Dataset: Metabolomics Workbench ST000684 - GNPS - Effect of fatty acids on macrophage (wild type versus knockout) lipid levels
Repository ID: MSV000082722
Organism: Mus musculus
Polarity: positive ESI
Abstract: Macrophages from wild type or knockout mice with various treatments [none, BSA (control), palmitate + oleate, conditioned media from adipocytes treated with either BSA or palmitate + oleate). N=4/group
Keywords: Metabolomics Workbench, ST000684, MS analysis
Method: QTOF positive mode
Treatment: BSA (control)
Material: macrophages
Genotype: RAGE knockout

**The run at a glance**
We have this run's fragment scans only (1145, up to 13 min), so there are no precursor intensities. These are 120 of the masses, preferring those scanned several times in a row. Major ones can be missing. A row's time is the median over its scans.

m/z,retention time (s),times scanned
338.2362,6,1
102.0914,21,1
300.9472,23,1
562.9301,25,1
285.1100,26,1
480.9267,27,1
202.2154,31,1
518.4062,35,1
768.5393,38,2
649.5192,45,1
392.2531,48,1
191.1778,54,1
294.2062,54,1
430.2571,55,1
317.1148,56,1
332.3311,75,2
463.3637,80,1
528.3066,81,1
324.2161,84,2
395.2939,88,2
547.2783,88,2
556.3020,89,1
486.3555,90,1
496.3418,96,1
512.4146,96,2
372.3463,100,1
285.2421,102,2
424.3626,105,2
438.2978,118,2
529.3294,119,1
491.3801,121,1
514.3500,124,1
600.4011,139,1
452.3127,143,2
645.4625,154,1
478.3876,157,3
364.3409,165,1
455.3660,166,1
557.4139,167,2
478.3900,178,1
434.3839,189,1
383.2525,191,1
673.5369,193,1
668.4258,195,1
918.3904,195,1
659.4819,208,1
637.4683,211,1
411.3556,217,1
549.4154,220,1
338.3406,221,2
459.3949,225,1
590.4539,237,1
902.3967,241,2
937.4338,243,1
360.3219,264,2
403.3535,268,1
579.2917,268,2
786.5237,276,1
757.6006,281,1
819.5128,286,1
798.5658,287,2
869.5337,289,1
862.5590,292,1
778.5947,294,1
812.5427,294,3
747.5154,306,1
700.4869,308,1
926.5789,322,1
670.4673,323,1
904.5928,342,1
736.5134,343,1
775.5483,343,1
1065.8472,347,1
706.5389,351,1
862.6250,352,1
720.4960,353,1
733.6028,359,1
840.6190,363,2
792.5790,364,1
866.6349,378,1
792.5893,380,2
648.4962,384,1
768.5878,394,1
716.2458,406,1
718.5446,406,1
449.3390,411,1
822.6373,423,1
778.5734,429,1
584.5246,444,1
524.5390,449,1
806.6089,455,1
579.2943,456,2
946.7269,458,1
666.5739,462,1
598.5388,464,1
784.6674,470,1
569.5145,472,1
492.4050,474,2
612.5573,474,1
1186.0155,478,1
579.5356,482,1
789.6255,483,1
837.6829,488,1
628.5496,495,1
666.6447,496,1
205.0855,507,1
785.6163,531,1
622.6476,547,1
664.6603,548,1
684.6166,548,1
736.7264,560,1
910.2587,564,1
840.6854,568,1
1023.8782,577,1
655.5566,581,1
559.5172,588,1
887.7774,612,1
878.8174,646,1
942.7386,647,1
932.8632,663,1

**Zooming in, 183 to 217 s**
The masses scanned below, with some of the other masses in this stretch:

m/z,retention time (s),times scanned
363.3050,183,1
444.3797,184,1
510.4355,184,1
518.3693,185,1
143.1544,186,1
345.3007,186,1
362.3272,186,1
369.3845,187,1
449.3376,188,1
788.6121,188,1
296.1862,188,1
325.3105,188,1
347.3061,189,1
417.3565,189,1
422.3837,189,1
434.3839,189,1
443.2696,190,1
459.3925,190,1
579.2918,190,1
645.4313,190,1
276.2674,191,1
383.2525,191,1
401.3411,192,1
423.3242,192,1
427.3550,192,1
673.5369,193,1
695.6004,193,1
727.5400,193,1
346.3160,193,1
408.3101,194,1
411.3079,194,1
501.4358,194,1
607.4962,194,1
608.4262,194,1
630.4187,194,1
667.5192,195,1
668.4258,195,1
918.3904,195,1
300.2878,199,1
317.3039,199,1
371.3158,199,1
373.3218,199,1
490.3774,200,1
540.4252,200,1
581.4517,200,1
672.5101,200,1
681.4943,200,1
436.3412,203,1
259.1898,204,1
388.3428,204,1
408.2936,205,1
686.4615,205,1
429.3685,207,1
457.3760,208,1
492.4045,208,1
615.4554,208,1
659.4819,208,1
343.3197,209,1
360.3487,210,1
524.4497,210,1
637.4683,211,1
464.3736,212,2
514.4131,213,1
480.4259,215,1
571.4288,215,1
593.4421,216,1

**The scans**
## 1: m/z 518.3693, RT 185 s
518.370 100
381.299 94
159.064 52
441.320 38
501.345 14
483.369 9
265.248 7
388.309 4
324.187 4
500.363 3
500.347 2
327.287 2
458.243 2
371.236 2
No confident formula. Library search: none.

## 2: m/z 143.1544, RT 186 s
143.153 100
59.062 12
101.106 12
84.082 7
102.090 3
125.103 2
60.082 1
Ion C8H19N2+, likely [M+H]+ of C8H18N2; structure open.

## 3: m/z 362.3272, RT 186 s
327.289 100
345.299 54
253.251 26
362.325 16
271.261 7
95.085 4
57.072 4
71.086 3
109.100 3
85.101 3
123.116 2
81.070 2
Probably MG 17:0, C20H40O4, as [M+NH4]+. (p = 0.83).
Peaks:
253.251: C17H33O+
271.261: C17H35O2+ (C3H9NO2 lost)
327.289: C20H39O3+ (H2O + NH3 lost)
345.299: C20H41O4+ (NH3 lost)
362.325: C20H44NO4+ (precursor)

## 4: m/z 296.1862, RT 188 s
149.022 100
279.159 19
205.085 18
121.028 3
Likely Dibutyl phthalate, CCCCOC(=O)c1ccccc1C(=O)OCCCC or a close isomer (C16H22O4, [M+NH4]+). (p = 0.90). Likely class: Benzene and substituted derivatives.
Peaks:
149.022: C8H5O3+
279.159: C16H23O4+ (NH3 lost)
Possible structures for C16H22O4 [M+NH4]+ (probability):
0.45 Dibutyl phthalate, CCCCOC(=O)c1ccccc1C(=O)OCCCC
0.03 Diisobutyl phthalate, CC(C)COC(=O)c1ccccc1C(=O)OCC(C)C
0.52 none of these

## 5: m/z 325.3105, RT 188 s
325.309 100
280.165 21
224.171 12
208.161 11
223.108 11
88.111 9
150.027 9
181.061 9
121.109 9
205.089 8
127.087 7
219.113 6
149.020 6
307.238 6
Low-mass fragments fit 88.111 C5H14N+. No confident formula. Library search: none.

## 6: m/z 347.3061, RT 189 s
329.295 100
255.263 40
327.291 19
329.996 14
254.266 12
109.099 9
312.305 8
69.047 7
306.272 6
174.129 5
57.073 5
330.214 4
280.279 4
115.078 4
Tentative composition C20H41O4+. What was isolated is the M+2 isotope of that ion.

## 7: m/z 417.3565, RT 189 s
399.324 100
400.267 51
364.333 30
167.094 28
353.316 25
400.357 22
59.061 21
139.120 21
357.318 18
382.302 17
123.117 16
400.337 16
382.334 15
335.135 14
Low-mass fragments fit 123.117 C9H15+. No confident formula. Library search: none.

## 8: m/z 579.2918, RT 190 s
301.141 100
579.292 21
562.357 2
Comes out with scan 4, and together they fit one molecule, C16H22O4, as [M+NH4]+ there and [2M+Na]+ here. The ion is then C32H44NaO8+.

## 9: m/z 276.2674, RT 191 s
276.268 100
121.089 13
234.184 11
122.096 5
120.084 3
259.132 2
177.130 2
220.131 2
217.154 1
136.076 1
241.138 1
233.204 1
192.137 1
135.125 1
Tentative composition C19H34N+.

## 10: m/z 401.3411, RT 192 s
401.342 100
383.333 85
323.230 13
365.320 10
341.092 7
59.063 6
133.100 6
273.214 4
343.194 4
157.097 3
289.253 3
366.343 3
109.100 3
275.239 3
Ion C27H45O2+, likely [M+H]+ of C27H44O2; structure open.

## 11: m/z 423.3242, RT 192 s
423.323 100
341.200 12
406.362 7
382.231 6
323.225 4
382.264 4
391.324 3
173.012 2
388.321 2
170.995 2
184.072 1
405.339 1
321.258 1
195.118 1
Elutes with scan 10, and together they fit one molecule, C27H44O2, as [M+H]+ there and [M+Na]+ here. So this ion is probably C27H44NaO2+.

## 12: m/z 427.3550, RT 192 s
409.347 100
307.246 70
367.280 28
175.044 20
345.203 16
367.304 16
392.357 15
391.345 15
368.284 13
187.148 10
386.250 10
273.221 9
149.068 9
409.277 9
Tentative composition C29H47O2+. A better scan would help confirm this.

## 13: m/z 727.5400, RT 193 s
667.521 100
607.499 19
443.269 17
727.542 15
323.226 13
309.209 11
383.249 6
Ranked ion formulas (unconfirmed): C38H81O8P2+, score 0.14. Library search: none.

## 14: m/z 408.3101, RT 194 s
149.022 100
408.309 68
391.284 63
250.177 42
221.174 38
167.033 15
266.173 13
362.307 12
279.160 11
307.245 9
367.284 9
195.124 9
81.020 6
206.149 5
Ion C24H42NO4+, likely [M+NH4]+ of C24H38O4; structure open. (p = 0.85). Likely class: Benzene and substituted derivatives.
Peaks:
149.022: C8H5O3+
167.033: C8H7O4+
221.174: C11H25O4+
266.173: C15H24NO3+
367.284: C22H39O4+ (C2H3N lost)
391.284: C24H39O4+ (NH3 lost)

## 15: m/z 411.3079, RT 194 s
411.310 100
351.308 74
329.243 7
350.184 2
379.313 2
Ranked ion formulas (unconfirmed): C28H43S+, score 0.10. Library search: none.

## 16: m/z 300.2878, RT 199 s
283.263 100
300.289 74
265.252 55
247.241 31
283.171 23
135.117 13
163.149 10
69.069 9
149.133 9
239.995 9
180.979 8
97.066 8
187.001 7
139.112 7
Tentatively the lipid FA 18:1 (C18H34O2, [M+NH4]+). A better scan would help confirm this. (p = 0.60).
Peaks:
135.117: C10H15+
139.112: C9H15O+
149.133: C11H17+
247.241: C18H31+ (2 H2O + NH3 lost)
265.252: C18H33O+ (H2O + NH3 lost)
283.263: C18H35O2+ (NH3 lost)
300.289: C18H38NO2+ (precursor)

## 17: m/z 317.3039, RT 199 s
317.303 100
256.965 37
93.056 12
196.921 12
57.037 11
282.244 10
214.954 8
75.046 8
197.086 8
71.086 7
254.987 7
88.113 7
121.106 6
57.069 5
Tentative composition C19H41O3+.

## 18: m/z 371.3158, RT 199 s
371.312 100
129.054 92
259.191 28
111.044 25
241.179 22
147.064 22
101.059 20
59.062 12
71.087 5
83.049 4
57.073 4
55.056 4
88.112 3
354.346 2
Ion C22H43O4+, likely [M+H]+ of C22H42O4; structure open. (p = 0.99). Likely class: Fatty Acyls.
Peaks:
83.049: C5H7O+
101.059: C5H9O2+
111.044: C6H7O2+
129.054: C6H9O3+
147.064: C6H11O4+
241.179: C14H25O3+
259.191: C14H27O4+
371.312: C22H43O4+ (precursor)

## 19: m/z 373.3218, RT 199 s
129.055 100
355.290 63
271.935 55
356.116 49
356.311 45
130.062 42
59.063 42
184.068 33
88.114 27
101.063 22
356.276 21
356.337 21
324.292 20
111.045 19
Tentative composition C22H43O4+. What was isolated is the M+2 isotope of that ion.

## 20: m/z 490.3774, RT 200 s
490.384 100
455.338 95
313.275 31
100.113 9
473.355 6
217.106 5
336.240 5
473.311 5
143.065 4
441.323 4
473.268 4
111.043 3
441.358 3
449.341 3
Losses from the precursor: H2O + NH3 to 455.338. Low-mass fragments fit 100.113 C6H14N+. No confident formula. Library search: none.

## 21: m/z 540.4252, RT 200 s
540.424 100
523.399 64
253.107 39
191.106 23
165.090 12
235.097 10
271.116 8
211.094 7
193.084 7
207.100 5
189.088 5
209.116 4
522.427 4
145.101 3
Tentative composition C31H58NO6+. (p = 0.69).
Peaks:
145.101: C11H13+
165.090: C10H13O2+
191.106: C12H15O2+
193.084: C11H13O3+
207.100: C12H15O3+
209.116: C12H17O3+
235.097: C13H15O4+
253.107: C13H17O5+
271.116: C13H19O6+
523.399: C31H55O6+ (NH3 lost)
540.424: C31H58NO6+ (precursor)

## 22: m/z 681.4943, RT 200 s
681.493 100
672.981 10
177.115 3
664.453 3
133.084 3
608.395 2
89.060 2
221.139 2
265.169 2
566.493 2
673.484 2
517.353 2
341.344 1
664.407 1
Low-mass fragments fit 89.060 C4H9O2+. No confident formula. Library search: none.

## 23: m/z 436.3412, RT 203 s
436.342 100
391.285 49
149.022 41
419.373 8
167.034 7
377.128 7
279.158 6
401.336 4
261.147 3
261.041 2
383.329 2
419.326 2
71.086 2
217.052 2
Ion C26H46NO4+, likely [M+NH4]+ of C26H42O4; structure open. (p = 0.92). Likely class: Benzene and substituted derivatives.
Peaks:
149.022: C8H5O3+
167.034: C8H7O4+
279.158: C16H23O4+
391.285: C24H39O4+ (C2H7N lost)
436.342: C26H46NO4+ (precursor)

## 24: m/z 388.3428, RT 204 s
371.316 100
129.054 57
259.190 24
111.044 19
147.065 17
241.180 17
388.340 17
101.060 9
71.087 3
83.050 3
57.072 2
Composition C22H46NO4+; not identified further. (p = 1.00).
Peaks:
101.060: C5H9O2+
111.044: C6H7O2+
129.054: C6H9O3+
147.065: C6H11O4+
259.190: C14H27O4+
371.316: C22H43O4+ (NH3 lost)
388.340: C22H46NO4+ (precursor)

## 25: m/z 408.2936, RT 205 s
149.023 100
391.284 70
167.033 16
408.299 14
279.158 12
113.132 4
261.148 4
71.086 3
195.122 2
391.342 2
Tentative composition C24H42NO2S+. A better scan would help confirm this. Much of the strong signal is not assigned to this ion.

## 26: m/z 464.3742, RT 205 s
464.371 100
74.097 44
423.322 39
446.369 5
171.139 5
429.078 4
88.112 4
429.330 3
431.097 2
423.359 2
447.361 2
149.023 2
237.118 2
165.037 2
Tentative composition C28H50NO4+. A better scan would help confirm this.

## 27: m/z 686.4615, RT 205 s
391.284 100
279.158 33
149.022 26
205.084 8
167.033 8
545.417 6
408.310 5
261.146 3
Tentative composition C40H64NO8+. This ion alone may not settle the call. (p = 0.87).
Peaks:
149.022: C8H5O3+
167.033: C8H7O4+
205.084: C12H13O3+
279.158: C16H23O4+
391.284: C24H39O4+
408.310: C24H42NO4+
545.417: C34H57O5+

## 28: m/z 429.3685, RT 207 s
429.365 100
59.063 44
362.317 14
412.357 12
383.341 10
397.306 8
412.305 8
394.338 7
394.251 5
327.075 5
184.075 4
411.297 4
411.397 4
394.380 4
Composition C24H49N2O4+; not identified further. This ion alone may not settle the call.

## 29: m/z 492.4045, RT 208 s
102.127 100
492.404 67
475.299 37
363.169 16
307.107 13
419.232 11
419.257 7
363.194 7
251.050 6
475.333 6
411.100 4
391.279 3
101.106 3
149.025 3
Tentative composition C28H55NNaO4+. This ion alone may not settle the call. (p = 0.74).
Peaks:
102.127: C6H16N+
492.404: C28H55NNaO4+ (precursor)

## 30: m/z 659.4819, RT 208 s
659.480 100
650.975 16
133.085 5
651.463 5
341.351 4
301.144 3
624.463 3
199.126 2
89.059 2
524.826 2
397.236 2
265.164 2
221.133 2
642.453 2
Losses from the precursor: NH3 to 642.453. Low-mass fragments fit 89.059 C4H9O2+. No confident formula. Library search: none.

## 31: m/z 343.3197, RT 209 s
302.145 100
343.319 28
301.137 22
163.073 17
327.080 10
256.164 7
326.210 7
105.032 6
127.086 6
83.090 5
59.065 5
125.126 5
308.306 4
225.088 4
Composition C21H43O3+; not identified further. Much of the strong signal is not assigned to this ion.

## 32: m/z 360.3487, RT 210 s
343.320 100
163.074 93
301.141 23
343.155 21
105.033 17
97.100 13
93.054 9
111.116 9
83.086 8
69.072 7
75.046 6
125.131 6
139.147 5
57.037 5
Tentatively the lipid MG O-18:1 (C21H42O3, [M+NH4]+).

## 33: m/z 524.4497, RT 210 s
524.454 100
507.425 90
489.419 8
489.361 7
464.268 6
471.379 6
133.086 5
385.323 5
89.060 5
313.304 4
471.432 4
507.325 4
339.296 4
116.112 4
Ion C28H62NO7+, likely [M+NH4]+ of C28H58O7; structure open. A better scan would help confirm this. (p = 0.82).
Peaks:
507.425: C28H59O7+ (NH3 lost)
524.454: C28H62NO7+ (precursor)
Possible structures for C28H58O7 [M+NH4]+ (probability):
0.44 CCCCCCCCCCCCCCCCOCCOCCOCCOCCOCCOCCO
0.56 none of these

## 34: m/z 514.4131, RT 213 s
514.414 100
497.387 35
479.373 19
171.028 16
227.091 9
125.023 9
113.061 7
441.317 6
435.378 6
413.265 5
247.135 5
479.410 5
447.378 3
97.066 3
Losses from the precursor: H2O + NH3 to 479.373. No confident formula. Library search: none.

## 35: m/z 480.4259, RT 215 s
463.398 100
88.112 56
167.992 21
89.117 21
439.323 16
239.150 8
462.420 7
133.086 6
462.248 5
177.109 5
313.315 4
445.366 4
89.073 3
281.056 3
Tentative composition C26H58NO6+. (p = 0.89).
Peaks:
463.398: C26H55O6+ (NH3 lost)

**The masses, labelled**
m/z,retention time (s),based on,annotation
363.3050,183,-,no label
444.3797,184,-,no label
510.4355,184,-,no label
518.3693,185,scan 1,no label
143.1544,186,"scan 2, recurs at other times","probably C8H18N2 [M+H]+ (perhaps background, or a peak's tail)"
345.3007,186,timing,probably [M+H]+ of the molecule that gives 362.3272 (likely MG 17:0)
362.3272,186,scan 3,"likely MG 17:0, C20H40O4 [M+NH4]+"
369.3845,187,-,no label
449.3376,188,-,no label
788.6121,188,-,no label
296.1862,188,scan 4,"likely Dibutyl phthalate or an isomer, C16H22O4 [M+NH4]+, usually a lab contaminant"
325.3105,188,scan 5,no label
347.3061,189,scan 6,perhaps an isotope peak of C20H41O4+
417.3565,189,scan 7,no label
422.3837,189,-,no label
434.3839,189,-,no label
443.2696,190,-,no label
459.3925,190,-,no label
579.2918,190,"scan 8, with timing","probably [2M+Na]+ of the molecule that gives 296.1862 (likely Dibutyl phthalate or an isomer), usually a lab contaminant"
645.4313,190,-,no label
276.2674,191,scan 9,tentatively C19H34N+
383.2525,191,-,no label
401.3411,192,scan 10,probably C27H44O2 [M+H]+
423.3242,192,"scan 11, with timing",probably [M+Na]+ of the molecule that gives 401.3411 (C27H44O2)
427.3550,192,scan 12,tentatively C29H47O2+
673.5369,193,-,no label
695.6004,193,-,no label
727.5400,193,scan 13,no label
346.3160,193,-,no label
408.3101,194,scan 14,probably C24H38O4 [M+NH4]+
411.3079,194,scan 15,no label
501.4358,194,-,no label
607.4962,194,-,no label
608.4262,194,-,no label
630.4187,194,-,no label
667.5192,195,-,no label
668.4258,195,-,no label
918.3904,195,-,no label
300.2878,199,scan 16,"tentatively FA 18:1, C18H34O2 [M+NH4]+"
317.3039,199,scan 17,tentatively C19H41O3+
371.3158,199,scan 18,probably C22H42O4 [M+H]+
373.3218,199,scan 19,perhaps an isotope peak of C22H43O4+
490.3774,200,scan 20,no label
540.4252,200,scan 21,tentatively C31H58NO6+
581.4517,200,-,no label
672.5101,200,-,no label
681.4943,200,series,"likely a PEG-type polymer or detergent, one of a series with steps of C2H4O"
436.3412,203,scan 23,probably C26H42O4 [M+NH4]+
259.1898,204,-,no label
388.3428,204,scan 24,C22H46NO4+
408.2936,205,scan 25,tentatively C24H42NO2S+ (the spectrum may be mixed)
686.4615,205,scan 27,tentatively C40H64NO8+
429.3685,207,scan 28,probably C24H49N2O4+
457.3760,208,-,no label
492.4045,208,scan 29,tentatively C28H55NNaO4+
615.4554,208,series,"likely a PEG-type polymer or detergent, one of a series with steps of C2H4O"
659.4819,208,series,"likely a PEG-type polymer or detergent, one of a series with steps of C2H4O"
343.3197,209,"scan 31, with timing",probably [M+H]+ of the molecule that gives 360.3487 (tentatively MG O-18:1)
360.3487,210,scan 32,"tentatively MG O-18:1, C21H42O3 [M+NH4]+"
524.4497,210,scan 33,probably C28H58O7 [M+NH4]+
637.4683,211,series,"likely a PEG-type polymer or detergent, one of a series with steps of C2H4O"
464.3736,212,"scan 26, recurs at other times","tentatively C28H50NO4+ (perhaps background, or a peak's tail)"
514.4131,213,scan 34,no label
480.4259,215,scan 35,tentatively C26H58NO6+
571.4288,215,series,"likely a PEG-type polymer or detergent, one of a series with steps of C2H4O"
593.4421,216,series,"likely a PEG-type polymer or detergent, one of a series with steps of C2H4O"

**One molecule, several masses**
- At 186 s, 2 masses probably come from one molecule, likely MG 17:0 (C20H40O4): 362.3272 [M+NH4]+ and 345.3007 [M+H]+.
- At 188 s, 2 masses probably come from one molecule, likely Dibutyl phthalate or an isomer (C16H22O4), usually a lab contaminant: 296.1862 [M+NH4]+ and 579.2918 [2M+Na]+.
- At 192 s, 2 masses probably come from one molecule, C27H44O2: 401.3411 [M+H]+ and 423.3242 [M+Na]+.
- At 210 s, 2 masses probably come from one molecule, tentatively MG O-18:1 (C21H42O3): 360.3487 [M+NH4]+ and 343.3197 [M+H]+.